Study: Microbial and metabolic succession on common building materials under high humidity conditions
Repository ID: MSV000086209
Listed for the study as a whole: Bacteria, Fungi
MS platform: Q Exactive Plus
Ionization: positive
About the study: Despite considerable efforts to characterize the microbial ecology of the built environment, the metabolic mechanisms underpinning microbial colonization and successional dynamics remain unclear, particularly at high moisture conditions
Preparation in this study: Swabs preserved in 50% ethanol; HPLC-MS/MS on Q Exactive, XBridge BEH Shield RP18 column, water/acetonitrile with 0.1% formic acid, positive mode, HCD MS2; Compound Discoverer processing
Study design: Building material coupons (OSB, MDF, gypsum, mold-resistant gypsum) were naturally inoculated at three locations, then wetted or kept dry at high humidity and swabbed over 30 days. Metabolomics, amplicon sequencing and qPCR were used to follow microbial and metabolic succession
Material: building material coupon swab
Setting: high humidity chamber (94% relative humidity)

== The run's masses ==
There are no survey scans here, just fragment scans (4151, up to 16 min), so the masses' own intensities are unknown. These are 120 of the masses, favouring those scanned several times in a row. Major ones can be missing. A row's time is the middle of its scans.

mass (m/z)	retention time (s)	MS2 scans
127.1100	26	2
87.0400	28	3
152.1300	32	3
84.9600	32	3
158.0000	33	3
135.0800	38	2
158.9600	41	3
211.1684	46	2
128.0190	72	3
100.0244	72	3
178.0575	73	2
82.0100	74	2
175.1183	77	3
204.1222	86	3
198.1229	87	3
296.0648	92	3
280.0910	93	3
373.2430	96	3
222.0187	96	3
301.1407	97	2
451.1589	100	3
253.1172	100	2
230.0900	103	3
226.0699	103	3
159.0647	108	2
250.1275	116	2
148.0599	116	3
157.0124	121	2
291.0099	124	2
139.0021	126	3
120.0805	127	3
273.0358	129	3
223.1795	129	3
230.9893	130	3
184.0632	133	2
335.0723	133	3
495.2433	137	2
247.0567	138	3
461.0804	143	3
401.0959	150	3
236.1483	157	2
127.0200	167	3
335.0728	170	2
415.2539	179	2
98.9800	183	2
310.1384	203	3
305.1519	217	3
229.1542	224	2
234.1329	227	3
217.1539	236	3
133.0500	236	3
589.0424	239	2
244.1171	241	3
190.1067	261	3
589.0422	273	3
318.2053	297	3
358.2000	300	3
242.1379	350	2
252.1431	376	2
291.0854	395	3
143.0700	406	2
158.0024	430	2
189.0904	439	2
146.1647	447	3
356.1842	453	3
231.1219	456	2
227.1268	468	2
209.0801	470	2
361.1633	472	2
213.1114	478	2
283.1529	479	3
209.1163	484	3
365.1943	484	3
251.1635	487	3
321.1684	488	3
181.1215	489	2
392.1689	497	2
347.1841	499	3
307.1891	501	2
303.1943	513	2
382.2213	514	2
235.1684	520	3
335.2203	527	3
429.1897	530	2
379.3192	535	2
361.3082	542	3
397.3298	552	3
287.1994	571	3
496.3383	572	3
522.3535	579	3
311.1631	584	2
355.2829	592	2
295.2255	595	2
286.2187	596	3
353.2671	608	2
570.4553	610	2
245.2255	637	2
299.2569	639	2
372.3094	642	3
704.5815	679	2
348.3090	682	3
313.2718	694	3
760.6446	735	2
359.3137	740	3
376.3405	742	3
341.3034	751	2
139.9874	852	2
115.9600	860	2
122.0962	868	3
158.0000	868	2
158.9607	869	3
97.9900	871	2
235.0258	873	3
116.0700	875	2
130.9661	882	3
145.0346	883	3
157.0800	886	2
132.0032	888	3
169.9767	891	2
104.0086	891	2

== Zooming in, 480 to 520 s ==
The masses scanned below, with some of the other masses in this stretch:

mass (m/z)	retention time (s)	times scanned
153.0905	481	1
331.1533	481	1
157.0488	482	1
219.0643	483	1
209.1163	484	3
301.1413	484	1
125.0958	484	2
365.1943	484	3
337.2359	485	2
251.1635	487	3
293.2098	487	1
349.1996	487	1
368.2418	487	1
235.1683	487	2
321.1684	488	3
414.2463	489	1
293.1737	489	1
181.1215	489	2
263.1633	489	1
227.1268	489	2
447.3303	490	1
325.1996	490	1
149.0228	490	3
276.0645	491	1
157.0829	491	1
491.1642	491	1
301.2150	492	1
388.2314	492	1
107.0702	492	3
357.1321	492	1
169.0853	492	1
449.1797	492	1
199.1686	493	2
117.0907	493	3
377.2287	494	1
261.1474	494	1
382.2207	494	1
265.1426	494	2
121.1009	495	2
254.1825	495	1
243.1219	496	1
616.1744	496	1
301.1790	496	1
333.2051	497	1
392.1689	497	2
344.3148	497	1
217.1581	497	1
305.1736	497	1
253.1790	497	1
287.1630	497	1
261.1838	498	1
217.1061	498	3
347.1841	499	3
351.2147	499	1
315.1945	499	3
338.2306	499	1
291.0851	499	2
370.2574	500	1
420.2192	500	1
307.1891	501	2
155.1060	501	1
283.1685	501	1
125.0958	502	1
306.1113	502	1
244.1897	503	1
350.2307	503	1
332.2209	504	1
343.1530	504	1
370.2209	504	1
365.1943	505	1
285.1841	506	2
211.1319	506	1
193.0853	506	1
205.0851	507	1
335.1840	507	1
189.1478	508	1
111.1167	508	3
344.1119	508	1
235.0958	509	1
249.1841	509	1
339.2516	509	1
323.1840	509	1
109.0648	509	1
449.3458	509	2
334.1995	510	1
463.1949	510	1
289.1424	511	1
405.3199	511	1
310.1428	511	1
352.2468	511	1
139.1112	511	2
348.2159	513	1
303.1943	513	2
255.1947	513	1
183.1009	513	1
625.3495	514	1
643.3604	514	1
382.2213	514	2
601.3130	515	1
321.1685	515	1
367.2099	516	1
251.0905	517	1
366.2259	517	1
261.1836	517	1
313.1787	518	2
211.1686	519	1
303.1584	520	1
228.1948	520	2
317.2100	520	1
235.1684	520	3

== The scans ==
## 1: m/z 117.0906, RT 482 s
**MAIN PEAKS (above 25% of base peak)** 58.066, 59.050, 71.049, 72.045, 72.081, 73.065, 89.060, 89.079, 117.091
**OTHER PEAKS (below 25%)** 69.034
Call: Best ion formula, uncertain: C6H13O2+. Estimated probability 0.76.
Annotated peaks:
- 117.091: precursor
- 89.060: C4H9O2+ loss of C2H4
- 73.065: C4H9O+ loss of C2H4O
- 71.049: C4H7O+ loss of C2H6O
- 69.034: C4H5O+
- 59.050: C3H7O+ loss of C3H6O

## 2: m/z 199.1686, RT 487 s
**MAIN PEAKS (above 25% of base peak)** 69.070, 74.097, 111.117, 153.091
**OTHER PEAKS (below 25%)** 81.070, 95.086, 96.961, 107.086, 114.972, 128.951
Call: C12H23O2+; most likely C12H22O2 as [M+H]+. No structure assigned. Estimated probability 0.85.
Annotated peaks:
- 111.117: C8H15+ loss of C4H8O2
- 107.086: C8H11+
- 95.086: C7H11+ loss of C5H12O2
- 81.070: C6H9+ loss of C6H14O2
- 69.070: C5H9+ loss of C7H14O2

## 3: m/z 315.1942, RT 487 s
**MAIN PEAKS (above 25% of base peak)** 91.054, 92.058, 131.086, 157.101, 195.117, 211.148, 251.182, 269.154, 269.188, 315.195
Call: The ion is C20H27O3+. Estimated probability 1.00.
Annotated peaks:
- 315.195: precursor
- 269.154: C18H21O2+ loss of C2H6O
- 211.148: C16H19+ loss of C4H8O3
- 195.117: C15H15+ loss of C5H12O3
- 157.101: C12H13+ loss of C8H14O3
- 131.086: C10H11+ loss of C10H16O3
- 91.054: C7H7+

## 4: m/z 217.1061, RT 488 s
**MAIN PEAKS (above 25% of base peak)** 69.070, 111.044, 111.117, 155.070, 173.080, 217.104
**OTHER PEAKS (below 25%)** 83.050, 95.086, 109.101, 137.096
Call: Tentative formulas, best first: C10H17O5+ 0.90. If C10H17O5+: peaks explained: 173.080 C8H13O4+, 155.070 C8H11O3+, 137.096 C9H13O+, 111.117 C8H15+, 111.044 C6H7O2+, 109.101 C8H13+, 95.086 C7H11+, 83.050 C5H7O+, 69.070 C5H9+.

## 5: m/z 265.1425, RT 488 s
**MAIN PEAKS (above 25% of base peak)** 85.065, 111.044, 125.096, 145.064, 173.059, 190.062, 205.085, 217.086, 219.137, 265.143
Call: The ion is C15H21O4+. Estimated probability 1.00.
Annotated peaks:
- 265.143: precursor
- 219.137: C14H19O2+ loss of CH2O2
- 217.086: C13H13O3+
- 205.085: C12H13O3+ loss of C3H8O
- 190.062: C11H10O3+•
- 145.064: C10H9O+ loss of C5H12O3
- 125.096: C8H13O+ loss of C7H8O3
- 111.044: C6H7O2+ loss of C9H14O2
- 85.065: C5H9O+ loss of C10H12O3

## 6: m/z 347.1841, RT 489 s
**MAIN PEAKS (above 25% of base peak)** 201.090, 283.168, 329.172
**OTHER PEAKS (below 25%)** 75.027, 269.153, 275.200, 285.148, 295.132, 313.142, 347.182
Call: C20H27O5+; most likely C20H26O5 as [M+H]+. No structure assigned. Estimated probability 0.90. Class: Prenol lipids.
Annotated peaks:
- 347.182: precursor
- 313.142: C19H21O4+
- 295.132: C19H19O3+
- 285.148: C18H21O3+ loss of C2H6O2
- 283.168: C19H23O2+ loss of CH2O2 + H2O
- 275.200: C18H27O2+ loss of C2O3
- 269.153: C18H21O2+ loss of C2H6O3
- 201.090: C13H13O2+ loss of C7H14O3
Candidates for C20H26O5 [M+H]+, with the chance of each:
- CC(O)(CO)c1ccc2c(c1)C(=O)CC1C(C)(C(=O)O)CCCC21C 10%
- something else 90%

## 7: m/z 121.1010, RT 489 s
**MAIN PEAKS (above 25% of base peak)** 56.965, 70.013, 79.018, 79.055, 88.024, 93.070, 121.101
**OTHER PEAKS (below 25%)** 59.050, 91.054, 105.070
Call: The ion is C9H13+. This scan alone may not settle the call. Much of the strong signal is not assigned to this ion.

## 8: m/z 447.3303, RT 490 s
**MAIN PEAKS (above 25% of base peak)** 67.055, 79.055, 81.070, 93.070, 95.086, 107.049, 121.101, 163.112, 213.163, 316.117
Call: Tentative formulas, best first: C24H47O7+ 0.54. The first would be C24H46O7 as [M+H]+. If C24H47O7+: fragment formulas: 213.163 C16H21+, 163.112 C11H15O+, 121.101 C9H13+, 107.049 C7H7O+, 95.086 C7H11+, 93.070 C7H9+, 81.070 C6H9+, 79.055 C6H7+, 67.055 C5H7+.

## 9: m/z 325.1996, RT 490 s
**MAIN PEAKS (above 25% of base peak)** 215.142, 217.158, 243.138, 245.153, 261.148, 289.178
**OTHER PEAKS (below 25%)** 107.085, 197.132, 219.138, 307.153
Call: The ion is C18H29O5+. Estimated probability 0.95.
Annotated peaks:
- 261.148: C16H21O3+
- 245.153: C16H21O2+
- 243.138: C16H19O2+
- 219.138: C14H19O2+ loss of C4H10O3
- 217.158: C15H21O+ loss of C3H8O4
- 215.142: C15H19O+
- 197.132: C15H17+
- 107.085: C8H11+

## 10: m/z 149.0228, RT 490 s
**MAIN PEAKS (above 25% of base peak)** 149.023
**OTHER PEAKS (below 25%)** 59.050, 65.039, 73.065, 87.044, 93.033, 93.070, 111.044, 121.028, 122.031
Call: The ion is C8H5O3+.

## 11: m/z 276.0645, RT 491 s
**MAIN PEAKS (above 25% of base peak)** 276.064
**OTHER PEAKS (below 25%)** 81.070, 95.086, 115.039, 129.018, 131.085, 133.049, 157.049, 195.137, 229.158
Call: Fragments with one fitting formula: 115.039 C5H7O3+, 95.086 C7H11+, 81.070 C6H9+.

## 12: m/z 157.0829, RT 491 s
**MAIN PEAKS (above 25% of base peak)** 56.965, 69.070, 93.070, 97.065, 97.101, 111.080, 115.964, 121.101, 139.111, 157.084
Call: Best ion formula, uncertain: C6H14NaO3+. This scan alone may not settle the call.

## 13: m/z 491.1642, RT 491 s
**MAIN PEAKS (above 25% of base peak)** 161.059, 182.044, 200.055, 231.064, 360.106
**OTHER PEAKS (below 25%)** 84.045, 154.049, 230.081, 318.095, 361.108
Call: Tentative formulas, best first: C23H27N2O10+ 0.66. If C23H27N2O10+: peaks explained: 231.064 C13H11O4+, 230.081 C13H12NO3+, 200.055 C8H10NO5+, 182.044 C8H8NO4+, 161.059 C10H9O2+, 154.049 C7H8NO3+, 84.045 C4H6NO+.

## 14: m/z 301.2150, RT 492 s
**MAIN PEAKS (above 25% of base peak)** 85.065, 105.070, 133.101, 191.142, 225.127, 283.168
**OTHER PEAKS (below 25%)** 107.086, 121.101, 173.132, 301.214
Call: The ion is C20H29O2+. Estimated probability 0.99.
Annotated peaks:
- 301.214: precursor
- 191.142: C13H19O+ loss of C7H10O
- 173.132: C13H17+ loss of C7H12O2
- 133.101: C10H13+ loss of C10H16O2
- 121.101: C9H13+ loss of C11H16O2
- 107.086: C8H11+ loss of C12H18O2
- 105.070: C8H9+ loss of C12H20O2
- 85.065: C5H9O+

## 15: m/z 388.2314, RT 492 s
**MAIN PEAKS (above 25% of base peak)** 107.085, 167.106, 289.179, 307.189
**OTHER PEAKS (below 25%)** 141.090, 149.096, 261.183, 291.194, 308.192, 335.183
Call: C19H34NO7+; most likely C19H30O7 as [M+NH4]+. No structure assigned. Estimated probability 0.92.
Annotated peaks:
- 307.189: C18H27O4+
- 291.194: C18H27O3+
- 289.179: C18H25O3+
- 167.106: C10H15O2+
- 149.096: C10H13O+
- 141.090: C8H13O2+
- 107.085: C8H11+

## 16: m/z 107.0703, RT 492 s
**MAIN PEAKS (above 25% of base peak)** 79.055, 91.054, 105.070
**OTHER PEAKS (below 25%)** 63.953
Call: The ion is C4H11O3+. This scan alone may not settle the call. Much of the strong signal is not assigned to this ion.

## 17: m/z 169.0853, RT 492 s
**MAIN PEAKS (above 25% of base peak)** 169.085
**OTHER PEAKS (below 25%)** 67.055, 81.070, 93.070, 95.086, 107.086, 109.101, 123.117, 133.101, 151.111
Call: C9H13O3+; most likely C9H12O3 as [M+H]+. No structure assigned. Estimated probability 0.77.
Annotated peaks:
- 169.085: precursor
- 107.086: C8H11+ loss of CH2O3
- 95.086: C7H11+ loss of C2H2O3
- 93.070: C7H9+ loss of C2H4O3
- 81.070: C6H9+ loss of C3H4O3
- 67.055: C5H7+ loss of C4H6O3

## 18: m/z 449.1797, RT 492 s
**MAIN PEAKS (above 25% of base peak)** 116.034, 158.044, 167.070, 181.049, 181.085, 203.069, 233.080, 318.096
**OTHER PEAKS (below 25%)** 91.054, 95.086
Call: Best ion formula, uncertain: C23H29O9+. Estimated probability 0.61.
Annotated peaks:
- 318.096: C13H18O9+•
- 233.080: C13H13O4+
- 203.069: C12H11O3+
- 181.085: C10H13O3+
- 181.049: C9H9O4+
- 167.070: C9H11O3+
- 95.086: C7H11+
- 91.054: C7H7+

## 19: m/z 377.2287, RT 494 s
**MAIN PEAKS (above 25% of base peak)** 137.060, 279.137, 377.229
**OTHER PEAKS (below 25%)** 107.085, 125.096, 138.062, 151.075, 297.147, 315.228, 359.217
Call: Best ion formula, uncertain: C20H34NaO5+. Estimated probability 0.89.
Annotated peaks:
- 377.229: precursor
- 315.228: C19H32NaO2+ loss of CH2O3
- 151.075: C9H11O2+
- 137.060: C8H9O2+
- 125.096: C8H13O+
- 107.085: C8H11+

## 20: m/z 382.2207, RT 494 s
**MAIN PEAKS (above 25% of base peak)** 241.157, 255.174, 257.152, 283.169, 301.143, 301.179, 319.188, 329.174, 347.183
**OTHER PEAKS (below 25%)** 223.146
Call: C20H32NO6+; most likely C20H28O6 as [M+NH4]+. No structure assigned. Estimated probability 0.98.
Annotated peaks:
- 329.174: C20H25O4+ loss of 2 H2O + NH3
- 301.179: C19H25O3+
- 301.143: C18H21O4+
- 283.169: C19H23O2+
- 257.152: C17H21O2+
- 255.174: C18H23O+

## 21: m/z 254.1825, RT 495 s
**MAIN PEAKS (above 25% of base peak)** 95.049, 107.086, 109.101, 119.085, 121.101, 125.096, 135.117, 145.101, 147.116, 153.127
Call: Unknown.

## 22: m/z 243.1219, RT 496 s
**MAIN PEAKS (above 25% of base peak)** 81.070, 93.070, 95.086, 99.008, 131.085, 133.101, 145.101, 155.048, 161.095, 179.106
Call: C12H19O5+; most likely C12H18O5 as [M+H]+. No structure assigned. Estimated probability 0.85.
Annotated peaks:
- 179.106: C11H15O2+ loss of CH2O2 + H2O
- 161.095: C11H13O+
- 155.048: C11H7O+
- 145.101: C11H13+
- 133.101: C10H13+ loss of C2H6O5
- 131.085: C10H11+
- 99.008: C4H3O3+ loss of C8H16O2
- 95.086: C7H11+ loss of C5H8O5
- 93.070: C7H9+ loss of C5H10O5
- 81.070: C6H9+ loss of C6H10O5

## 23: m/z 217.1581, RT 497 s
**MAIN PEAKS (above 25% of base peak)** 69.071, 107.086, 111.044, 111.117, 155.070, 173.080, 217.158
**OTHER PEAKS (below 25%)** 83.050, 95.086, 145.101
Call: Best ion formula, uncertain: C15H21O+. Estimated probability 0.84.
Annotated peaks:
- 217.158: precursor
- 145.101: C11H13+ loss of C4H8O
- 111.117: C8H15+ loss of C7H6O
- 107.086: C8H11+ loss of C7H10O
- 95.086: C7H11+ loss of C8H10O
- 83.050: C5H7O+ loss of C10H14
- 69.071: C5H9+ loss of C10H12O

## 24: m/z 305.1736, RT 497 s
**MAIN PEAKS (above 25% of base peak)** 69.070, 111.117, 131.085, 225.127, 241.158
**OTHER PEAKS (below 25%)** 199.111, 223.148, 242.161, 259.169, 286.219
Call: The ion is C18H25O4+. Estimated probability 0.99.
Annotated peaks:
- 259.169: C17H23O2+ loss of CH2O2
- 241.158: C17H21O+ loss of CH2O2 + H2O
- 225.127: C16H17O+
- 223.148: C17H19+
- 199.111: C14H15O+ loss of C4H10O3
- 131.085: C10H11+ loss of C8H14O4
- 111.117: C8H15+ loss of C10H10O4
- 69.070: C5H9+

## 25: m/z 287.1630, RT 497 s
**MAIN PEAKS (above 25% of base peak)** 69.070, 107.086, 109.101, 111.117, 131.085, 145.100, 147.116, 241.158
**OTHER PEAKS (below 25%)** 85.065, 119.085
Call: The ion is C18H23O3+. Estimated probability 1.00.
Annotated peaks:
- 241.158: C17H21O+ loss of CH2O2
- 147.116: C11H15+ loss of C7H8O3
- 145.100: C11H13+ loss of C7H10O3
- 131.085: C10H11+ loss of C8H12O3
- 119.085: C9H11+ loss of C9H12O3
- 111.117: C8H15+ loss of C10H8O3
- 109.101: C8H13+ loss of C10H10O3
- 107.086: C8H11+ loss of C10H12O3
- 85.065: C5H9O+
- 69.070: C5H9+

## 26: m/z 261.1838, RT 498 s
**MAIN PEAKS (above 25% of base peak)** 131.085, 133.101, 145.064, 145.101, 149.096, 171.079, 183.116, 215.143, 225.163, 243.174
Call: C17H25O2+; most likely C17H24O2 as [M+H]+. No structure assigned. Estimated probability 0.84.
Annotated peaks:
- 243.174: C17H23O+ loss of H2O
- 225.163: C17H21+ loss of 2 H2O
- 215.143: C15H19O+ loss of C2H6O
- 183.116: C14H15+
- 149.096: C10H13O+ loss of C7H12O
- 145.101: C11H13+ loss of C6H12O2
- 145.064: C10H9O+ loss of C7H16O
- 133.101: C10H13+ loss of C7H12O2
- 131.085: C10H11+ loss of C7H14O2

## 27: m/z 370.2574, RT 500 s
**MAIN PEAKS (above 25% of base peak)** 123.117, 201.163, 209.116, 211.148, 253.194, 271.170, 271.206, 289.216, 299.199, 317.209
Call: C20H36NO5+; most likely C20H32O5 as [M+NH4]+. No structure assigned. Estimated probability 0.94.
Annotated peaks:
- 299.199: C20H27O2+
- 289.216: C19H29O2+
- 271.206: C19H27O+
- 271.170: C18H23O2+
- 253.194: C19H25+
- 209.116: C12H17O3+ loss of C8H19NO2
- 201.163: C15H21+
- 123.117: C9H15+

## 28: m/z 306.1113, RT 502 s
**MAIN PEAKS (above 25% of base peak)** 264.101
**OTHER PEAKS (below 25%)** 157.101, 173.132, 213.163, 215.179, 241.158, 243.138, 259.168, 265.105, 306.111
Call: Best ion formula, uncertain: C19H16NO3+. Estimated probability 0.61.
Annotated peaks:
- 306.111: precursor
- 264.101: C17H14NO2+ loss of C2H2O

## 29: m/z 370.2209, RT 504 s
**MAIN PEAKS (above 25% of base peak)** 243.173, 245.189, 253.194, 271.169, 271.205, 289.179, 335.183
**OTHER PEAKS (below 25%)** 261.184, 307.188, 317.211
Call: C19H32NO6+; most likely C19H28O6 as [M+NH4]+. No structure assigned. Estimated probability 0.98.
Annotated peaks:
- 289.179: C18H25O3+
- 271.169: C18H23O2+
- 261.184: C17H25O2+ loss of C2H7NO4
- 245.189: C17H25O+ loss of C2H7NO5
- 243.173: C17H23O+

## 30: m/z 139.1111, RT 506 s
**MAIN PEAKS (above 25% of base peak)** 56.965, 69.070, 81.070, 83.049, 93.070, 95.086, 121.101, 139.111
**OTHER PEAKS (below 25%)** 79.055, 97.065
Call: The ion is C9H15O+. Estimated probability 1.00.
Annotated peaks:
- 139.111: precursor
- 121.101: C9H13+ loss of H2O
- 97.065: C6H9O+ loss of C3H6
- 95.086: C7H11+ loss of C2H4O
- 93.070: C7H9+ loss of C2H6O
- 83.049: C5H7O+ loss of C4H8
- 81.070: C6H9+ loss of C3H6O
- 79.055: C6H7+ loss of C3H8O
- 69.070: C5H9+ loss of C4H6O

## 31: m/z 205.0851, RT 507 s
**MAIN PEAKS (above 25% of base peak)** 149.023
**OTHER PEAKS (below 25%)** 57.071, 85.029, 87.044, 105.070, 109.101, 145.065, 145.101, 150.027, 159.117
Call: The ion is C12H13O3+. Estimated probability 1.00.
Annotated peaks:
- 149.023: C8H5O3+ loss of C4H8
- 145.065: C10H9O+ loss of C2H4O2
- 105.070: C8H9+ loss of C4H4O3
- 87.044: C4H7O2+ loss of C8H6O
- 85.029: C4H5O2+ loss of C8H8O
- 57.071: C4H9+ loss of C8H4O3

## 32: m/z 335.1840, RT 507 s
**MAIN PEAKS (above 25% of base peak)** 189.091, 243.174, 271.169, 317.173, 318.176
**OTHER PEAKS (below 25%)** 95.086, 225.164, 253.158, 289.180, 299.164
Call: Comes out with scan 29, and together they fit one molecule, C19H28O6, as [M+NH4]+ there and [M+H-H2O]+ here. So this ion is probably C19H27O5+.
Annotated peaks:
- 317.173: C19H25O4+ loss of H2O
- 299.164: C19H23O3+ loss of 2 H2O
- 289.180: C18H25O3+ loss of CH2O2
- 271.169: C18H23O2+ loss of CH2O2 + H2O
- 253.158: C18H21O+
- 243.174: C17H23O+ loss of C2H4O4
- 225.164: C17H21+ loss of C2H6O5
- 189.091: C12H13O2+ loss of C7H14O3
- 95.086: C7H11+

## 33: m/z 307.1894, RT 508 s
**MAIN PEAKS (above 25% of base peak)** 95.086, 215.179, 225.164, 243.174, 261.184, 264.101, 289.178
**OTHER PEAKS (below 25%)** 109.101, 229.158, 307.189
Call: The ion is C18H27O4+. Estimated probability 1.00.
Annotated peaks:
- 307.189: precursor
- 289.178: C18H25O3+ loss of H2O
- 261.184: C17H25O2+ loss of CH2O2
- 243.174: C17H23O+ loss of CH2O2 + H2O
- 229.158: C16H21O+ loss of C2H6O3
- 225.164: C17H21+
- 215.179: C16H23+ loss of C2H4O4
- 109.101: C8H13+ loss of C10H14O4
- 95.086: C7H11+

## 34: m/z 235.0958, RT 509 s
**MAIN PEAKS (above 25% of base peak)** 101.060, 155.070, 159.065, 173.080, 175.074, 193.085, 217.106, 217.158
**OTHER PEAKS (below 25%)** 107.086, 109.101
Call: The ion is C13H15O4+. Estimated probability 0.97.
Annotated peaks:
- 193.085: C11H13O3+ loss of C2H2O
- 175.074: C11H11O2+ loss of C2H4O2
- 159.065: C7H11O4+ loss of C6H4
- 155.070: C8H11O3+ loss of C5H4O
- 107.086: C8H11+ loss of C5H4O4
- 101.060: C5H9O2+ loss of C8H6O2

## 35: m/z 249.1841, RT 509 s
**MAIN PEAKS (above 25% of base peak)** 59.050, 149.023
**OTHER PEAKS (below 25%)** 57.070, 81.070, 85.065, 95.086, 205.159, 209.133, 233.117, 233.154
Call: Best ion formula, uncertain: C16H25O2+. Estimated probability 0.83.
Annotated peaks:
- 233.154: C15H21O2+ loss of CH4
- 205.159: C14H21O+ loss of C2H4O
- 95.086: C7H11+ loss of C9H14O2
- 85.065: C5H9O+ loss of C11H16O
- 81.070: C6H9+ loss of C10H16O2
- 59.050: C3H7O+ loss of C13H18O
- 57.070: C4H9+ loss of C12H16O2
Candidates for C16H24O2 [M+H]+, with the chance of each:
- C=C(C(=O)OC)C1CCC2(C)CCCC(C)=C2C1 9%
- Methyl artemisinate, C=C(C(=O)OC)C1CCC(C)C2CCC(C)=CC12 3%
- C=C1CC(OC(C)=O)C(C)(C)CC2=C(C)CCC12 3%
- something else 85%

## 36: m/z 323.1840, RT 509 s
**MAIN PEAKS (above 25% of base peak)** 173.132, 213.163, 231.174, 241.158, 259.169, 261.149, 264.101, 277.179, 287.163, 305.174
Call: C18H27O5+; most likely C18H26O5 as [M+H]+. No structure assigned. Estimated probability 0.82.
Annotated peaks:
- 305.174: C18H25O4+ loss of H2O
- 287.163: C18H23O3+ loss of 2 H2O
- 277.179: C17H25O3+ loss of CH2O2
- 261.149: C16H21O3+ loss of C2H6O2
- 259.169: C17H23O2+ loss of CH2O2 + H2O
- 241.158: C17H21O+
- 231.174: C16H23O+ loss of C2H4O4
- 213.163: C16H21+ loss of C2H6O5
- 173.132: C13H17+ loss of C5H10O5

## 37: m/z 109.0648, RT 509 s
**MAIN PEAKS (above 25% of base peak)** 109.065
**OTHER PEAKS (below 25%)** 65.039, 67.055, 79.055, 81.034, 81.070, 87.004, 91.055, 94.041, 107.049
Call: The ion is C7H9O+. Estimated probability 1.00.
Annotated peaks:
- 109.065: precursor
- 94.041: C6H6O+•
- 91.055: C7H7+ loss of H2O
- 81.070: C6H9+ loss of CO
- 81.034: C5H5O+ loss of C2H4
- 79.055: C6H7+ loss of CH2O
- 67.055: C5H7+ loss of C2H2O
- 65.039: C5H5+ loss of C2H4O

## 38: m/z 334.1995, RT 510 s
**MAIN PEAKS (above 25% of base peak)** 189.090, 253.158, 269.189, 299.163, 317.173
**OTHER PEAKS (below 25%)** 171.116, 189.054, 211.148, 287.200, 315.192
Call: C19H28NO4+; most likely C19H24O4 as [M+NH4]+. No structure assigned. Estimated probability 0.93.
Annotated peaks:
- 299.163: C19H23O3+ loss of H2O + NH3
- 253.158: C18H21O+
- 211.148: C16H19+ loss of C3H9NO4
- 189.090: C12H13O2+ loss of C7H15NO2
- 189.054: C11H9O3+ loss of C8H19NO
- 171.116: C13H15+ loss of C6H13NO4
Candidates for C19H24O4 [M+NH4]+, with the chance of each:
- CC(=O)c1ccc2c(c1)C(O)CC1C(C)(C(=O)O)CCCC21C 35%
- something else 65%

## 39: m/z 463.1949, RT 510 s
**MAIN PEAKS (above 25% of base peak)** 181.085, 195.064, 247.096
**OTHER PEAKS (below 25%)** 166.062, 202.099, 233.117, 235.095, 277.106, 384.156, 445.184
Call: C24H31O9+; most likely C24H30O9 as [M+H]+. No structure assigned. Estimated probability 0.94. Class: Furanoid lignans.
Annotated peaks:
- 445.184: C24H29O8+ loss of H2O
- 384.156: C22H24O6+•
- 277.106: C15H17O5+ loss of C9H14O4
- 247.096: C14H15O4+
- 235.095: C13H15O4+
- 233.117: C14H17O3+
- 202.099: C13H14O2+•
- 195.064: C10H11O4+
- 181.085: C10H13O3+
- 166.062: C9H10O3+•
Candidates for C24H30O9 [M+H]+, with the chance of each:
- COc1cc(C(=O)C2COC(c3cc(OC)c(OC)c(OC)c3)C2CO)cc(OC)c1OC 23%
- COc1cc(C(=O)C2COCC2C(O)c2cc(OC)c(OC)c(OC)c2)cc(OC)c1OC 6%
- COc1cc(C2OCC3C2COC3(O)c2cc(OC)c(OC)c(OC)c2)cc(OC)c1OC (in silico) 4%
- something else 67%

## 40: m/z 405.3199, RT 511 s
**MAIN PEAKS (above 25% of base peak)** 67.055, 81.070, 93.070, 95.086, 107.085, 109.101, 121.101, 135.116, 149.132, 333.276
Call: C22H45O6+; most likely C22H44O6 as [M+H]+. No structure assigned. Estimated probability 0.96. Class: Fatty Acyls.
Annotated peaks:
- 149.132: C11H17+
- 135.116: C10H15+
- 121.101: C9H13+
- 109.101: C8H13+
- 107.085: C8H11+
- 95.086: C7H11+
- 93.070: C7H9+
- 81.070: C6H9+
- 67.055: C5H7+
Candidates for C22H44O6 [M+H]+, with the chance of each:
- 3,5,10,14,15-pentahydroxy-12,16-dimethylicosan-2-one, CCCCC(C)C(O)C(O)CC(C)CC(O)CCCCC(O)CC(O)C(C)=O 11%
- 9,10,12,13-tetrahydroxydocosanoic acid, CCCCCCCCCC(O)C(O)CC(O)C(O)CCCCCCCC(=O)O 6%
- CCCCCCCC(O)C(O)CCC(O)C(O)CCCCCCCCC(=O)O (in silico) 5%
- something else 78%

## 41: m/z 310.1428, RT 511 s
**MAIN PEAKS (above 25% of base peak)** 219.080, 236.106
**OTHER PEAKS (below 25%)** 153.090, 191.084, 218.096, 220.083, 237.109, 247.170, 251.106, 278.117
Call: C19H20NO3+; most likely C19H19NO3 as [M+H]+. No structure assigned. Estimated probability 0.94.
Annotated peaks:
- 278.117: C18H16NO2+ loss of CH4O
- 251.106: C17H15O2+ loss of C2H5NO
- 236.106: C16H14NO+ loss of C3H6O2
- 219.080: C16H11O+ loss of C3H9NO2
- 218.096: C16H12N+ loss of C3H8O3
- 191.084: C15H11+ loss of C4H9NO3
- 153.090: C9H13O2+ loss of C10H7NO

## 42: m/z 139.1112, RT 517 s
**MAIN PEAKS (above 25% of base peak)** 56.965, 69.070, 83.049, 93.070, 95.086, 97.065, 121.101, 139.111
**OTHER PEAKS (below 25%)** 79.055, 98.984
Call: The ion is C9H15O+. Estimated probability 1.00.
Annotated peaks:
- 139.111: precursor
- 121.101: C9H13+ loss of H2O
- 97.065: C6H9O+ loss of C3H6
- 95.086: C7H11+ loss of C2H4O
- 93.070: C7H9+ loss of C2H6O
- 83.049: C5H7O+ loss of C4H8
- 79.055: C6H7+ loss of C3H8O
- 69.070: C5H9+ loss of C4H6O

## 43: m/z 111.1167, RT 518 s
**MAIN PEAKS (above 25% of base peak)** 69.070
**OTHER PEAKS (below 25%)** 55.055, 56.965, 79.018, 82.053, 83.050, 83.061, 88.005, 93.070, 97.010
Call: The ion is C8H15+. Estimated probability 1.00.
Annotated peaks:
- 69.070: C5H9+ loss of C3H6
- 55.055: C4H7+ loss of C4H8

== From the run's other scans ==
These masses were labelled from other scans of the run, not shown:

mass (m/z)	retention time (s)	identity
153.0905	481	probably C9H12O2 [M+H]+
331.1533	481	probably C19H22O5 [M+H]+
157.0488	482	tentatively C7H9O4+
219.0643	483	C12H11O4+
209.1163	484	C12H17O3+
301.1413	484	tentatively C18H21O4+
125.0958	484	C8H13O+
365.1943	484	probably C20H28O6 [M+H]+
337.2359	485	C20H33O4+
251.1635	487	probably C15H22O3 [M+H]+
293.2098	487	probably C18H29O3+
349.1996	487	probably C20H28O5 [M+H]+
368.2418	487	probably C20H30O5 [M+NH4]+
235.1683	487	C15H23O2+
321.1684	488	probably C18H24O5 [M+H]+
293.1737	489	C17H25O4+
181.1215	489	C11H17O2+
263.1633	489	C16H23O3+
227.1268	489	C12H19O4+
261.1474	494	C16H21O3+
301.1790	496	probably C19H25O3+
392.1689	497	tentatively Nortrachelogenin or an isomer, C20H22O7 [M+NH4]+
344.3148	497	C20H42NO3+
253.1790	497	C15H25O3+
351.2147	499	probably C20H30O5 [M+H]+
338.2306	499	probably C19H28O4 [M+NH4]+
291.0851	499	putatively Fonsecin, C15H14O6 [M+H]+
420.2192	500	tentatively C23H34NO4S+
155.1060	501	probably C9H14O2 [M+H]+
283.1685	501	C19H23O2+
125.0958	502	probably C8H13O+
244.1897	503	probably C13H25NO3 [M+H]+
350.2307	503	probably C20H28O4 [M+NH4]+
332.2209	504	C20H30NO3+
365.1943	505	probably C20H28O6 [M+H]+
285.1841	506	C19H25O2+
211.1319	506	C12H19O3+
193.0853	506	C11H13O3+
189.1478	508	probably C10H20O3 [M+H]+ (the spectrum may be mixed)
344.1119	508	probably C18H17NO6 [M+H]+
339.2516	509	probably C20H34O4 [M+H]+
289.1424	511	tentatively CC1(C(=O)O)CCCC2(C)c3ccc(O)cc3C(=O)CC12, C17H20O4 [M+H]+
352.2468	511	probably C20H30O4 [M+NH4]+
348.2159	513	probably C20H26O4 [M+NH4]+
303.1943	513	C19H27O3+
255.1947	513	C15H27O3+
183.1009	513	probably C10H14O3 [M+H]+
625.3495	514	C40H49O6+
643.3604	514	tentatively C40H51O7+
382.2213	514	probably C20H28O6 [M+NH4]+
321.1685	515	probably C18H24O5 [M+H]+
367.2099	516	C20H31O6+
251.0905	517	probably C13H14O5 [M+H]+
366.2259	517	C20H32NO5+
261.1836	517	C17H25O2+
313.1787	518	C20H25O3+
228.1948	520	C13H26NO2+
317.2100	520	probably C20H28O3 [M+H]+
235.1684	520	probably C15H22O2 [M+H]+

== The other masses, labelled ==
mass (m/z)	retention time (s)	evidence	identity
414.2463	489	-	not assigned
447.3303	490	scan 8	not assigned
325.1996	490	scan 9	C18H29O5+
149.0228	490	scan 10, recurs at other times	probably C8H5O3+ (perhaps background, or a peak's tail)
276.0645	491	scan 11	not assigned
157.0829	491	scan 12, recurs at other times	tentatively C6H14NaO3+ (perhaps background, or a peak's tail)
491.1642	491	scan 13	not assigned
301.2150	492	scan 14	C20H29O2+
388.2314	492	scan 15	probably C19H30O7 [M+NH4]+
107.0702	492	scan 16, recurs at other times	probably C4H11O3+ (the spectrum may be mixed) (perhaps background, or a peak's tail)
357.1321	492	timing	probably [M+H-H2O]+ of the molecule that gives 392.1689 (tentatively Nortrachelogenin or an isomer)
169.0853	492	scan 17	probably C9H12O3 [M+H]+
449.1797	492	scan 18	tentatively C23H29O9+
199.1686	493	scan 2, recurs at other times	probably C12H22O2 [M+H]+ (perhaps background, or a peak's tail)
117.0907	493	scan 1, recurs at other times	tentatively C6H13O2+ (perhaps background, or a peak's tail)
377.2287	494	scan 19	tentatively C20H34NaO5+
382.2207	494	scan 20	probably C20H28O6 [M+NH4]+
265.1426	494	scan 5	C15H21O4+
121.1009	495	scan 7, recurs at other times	probably C9H13+ (the spectrum may be mixed) (perhaps background, or a peak's tail)
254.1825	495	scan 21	not assigned
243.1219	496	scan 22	probably C12H18O5 [M+H]+
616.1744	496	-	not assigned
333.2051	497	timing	probably [M+H-H2O]+ of the molecule that gives 351.2147 (C20H30O5)
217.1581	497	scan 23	tentatively C15H21O+
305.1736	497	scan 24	C18H25O4+
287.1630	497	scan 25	C18H23O3+
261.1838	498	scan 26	probably C17H24O2 [M+H]+
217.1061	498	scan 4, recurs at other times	not assigned (perhaps background, or a peak's tail)
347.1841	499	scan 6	probably C20H26O5 [M+H]+
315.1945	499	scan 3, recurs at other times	C20H27O3+ (perhaps background, or a peak's tail)
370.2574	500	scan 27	probably C20H32O5 [M+NH4]+
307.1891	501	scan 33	C18H27O4+
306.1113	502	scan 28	tentatively C19H16NO3+
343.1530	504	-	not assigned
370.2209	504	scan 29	probably C19H28O6 [M+NH4]+
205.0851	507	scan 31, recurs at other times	C12H13O3+ (perhaps background, or a peak's tail)
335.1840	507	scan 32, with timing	probably [M+H-H2O]+ of the molecule that gives 370.2209 (C19H28O6)
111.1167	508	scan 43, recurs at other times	C8H15+ (perhaps background, or a peak's tail)
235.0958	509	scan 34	C13H15O4+
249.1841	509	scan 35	tentatively C16H25O2+
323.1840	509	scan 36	probably C18H26O5 [M+H]+
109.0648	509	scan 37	C7H9O+
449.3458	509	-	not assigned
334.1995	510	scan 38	probably C19H24O4 [M+NH4]+
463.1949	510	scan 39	probably C24H30O9 [M+H]+
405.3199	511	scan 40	probably C22H44O6 [M+H]+
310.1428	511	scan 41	probably C19H19NO3 [M+H]+
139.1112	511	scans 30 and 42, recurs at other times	C9H15O+ (perhaps background, or a peak's tail)
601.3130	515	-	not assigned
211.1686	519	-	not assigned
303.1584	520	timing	probably [M+H-H2O]+ of the molecule that gives 321.1685 (C18H24O5)

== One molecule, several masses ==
- At 497 s, 2 masses probably come from one molecule, tentatively Nortrachelogenin or an isomer (C20H22O7): 392.1689 [M+NH4]+ and 357.1321 [M+H-H2O]+.
- At 499 s, 2 masses probably come from one molecule, C20H30O5: 351.2147 [M+H]+ and 333.2051 [M+H-H2O]+.
- At 504 s, 2 masses probably come from one molecule, C19H28O6: 370.2209 [M+NH4]+ and 335.1840 [M+H-H2O]+.
- At 515 s, 2 masses probably come from one molecule, C18H24O5: 321.1685 [M+H]+ and 303.1584 [M+H-H2O]+.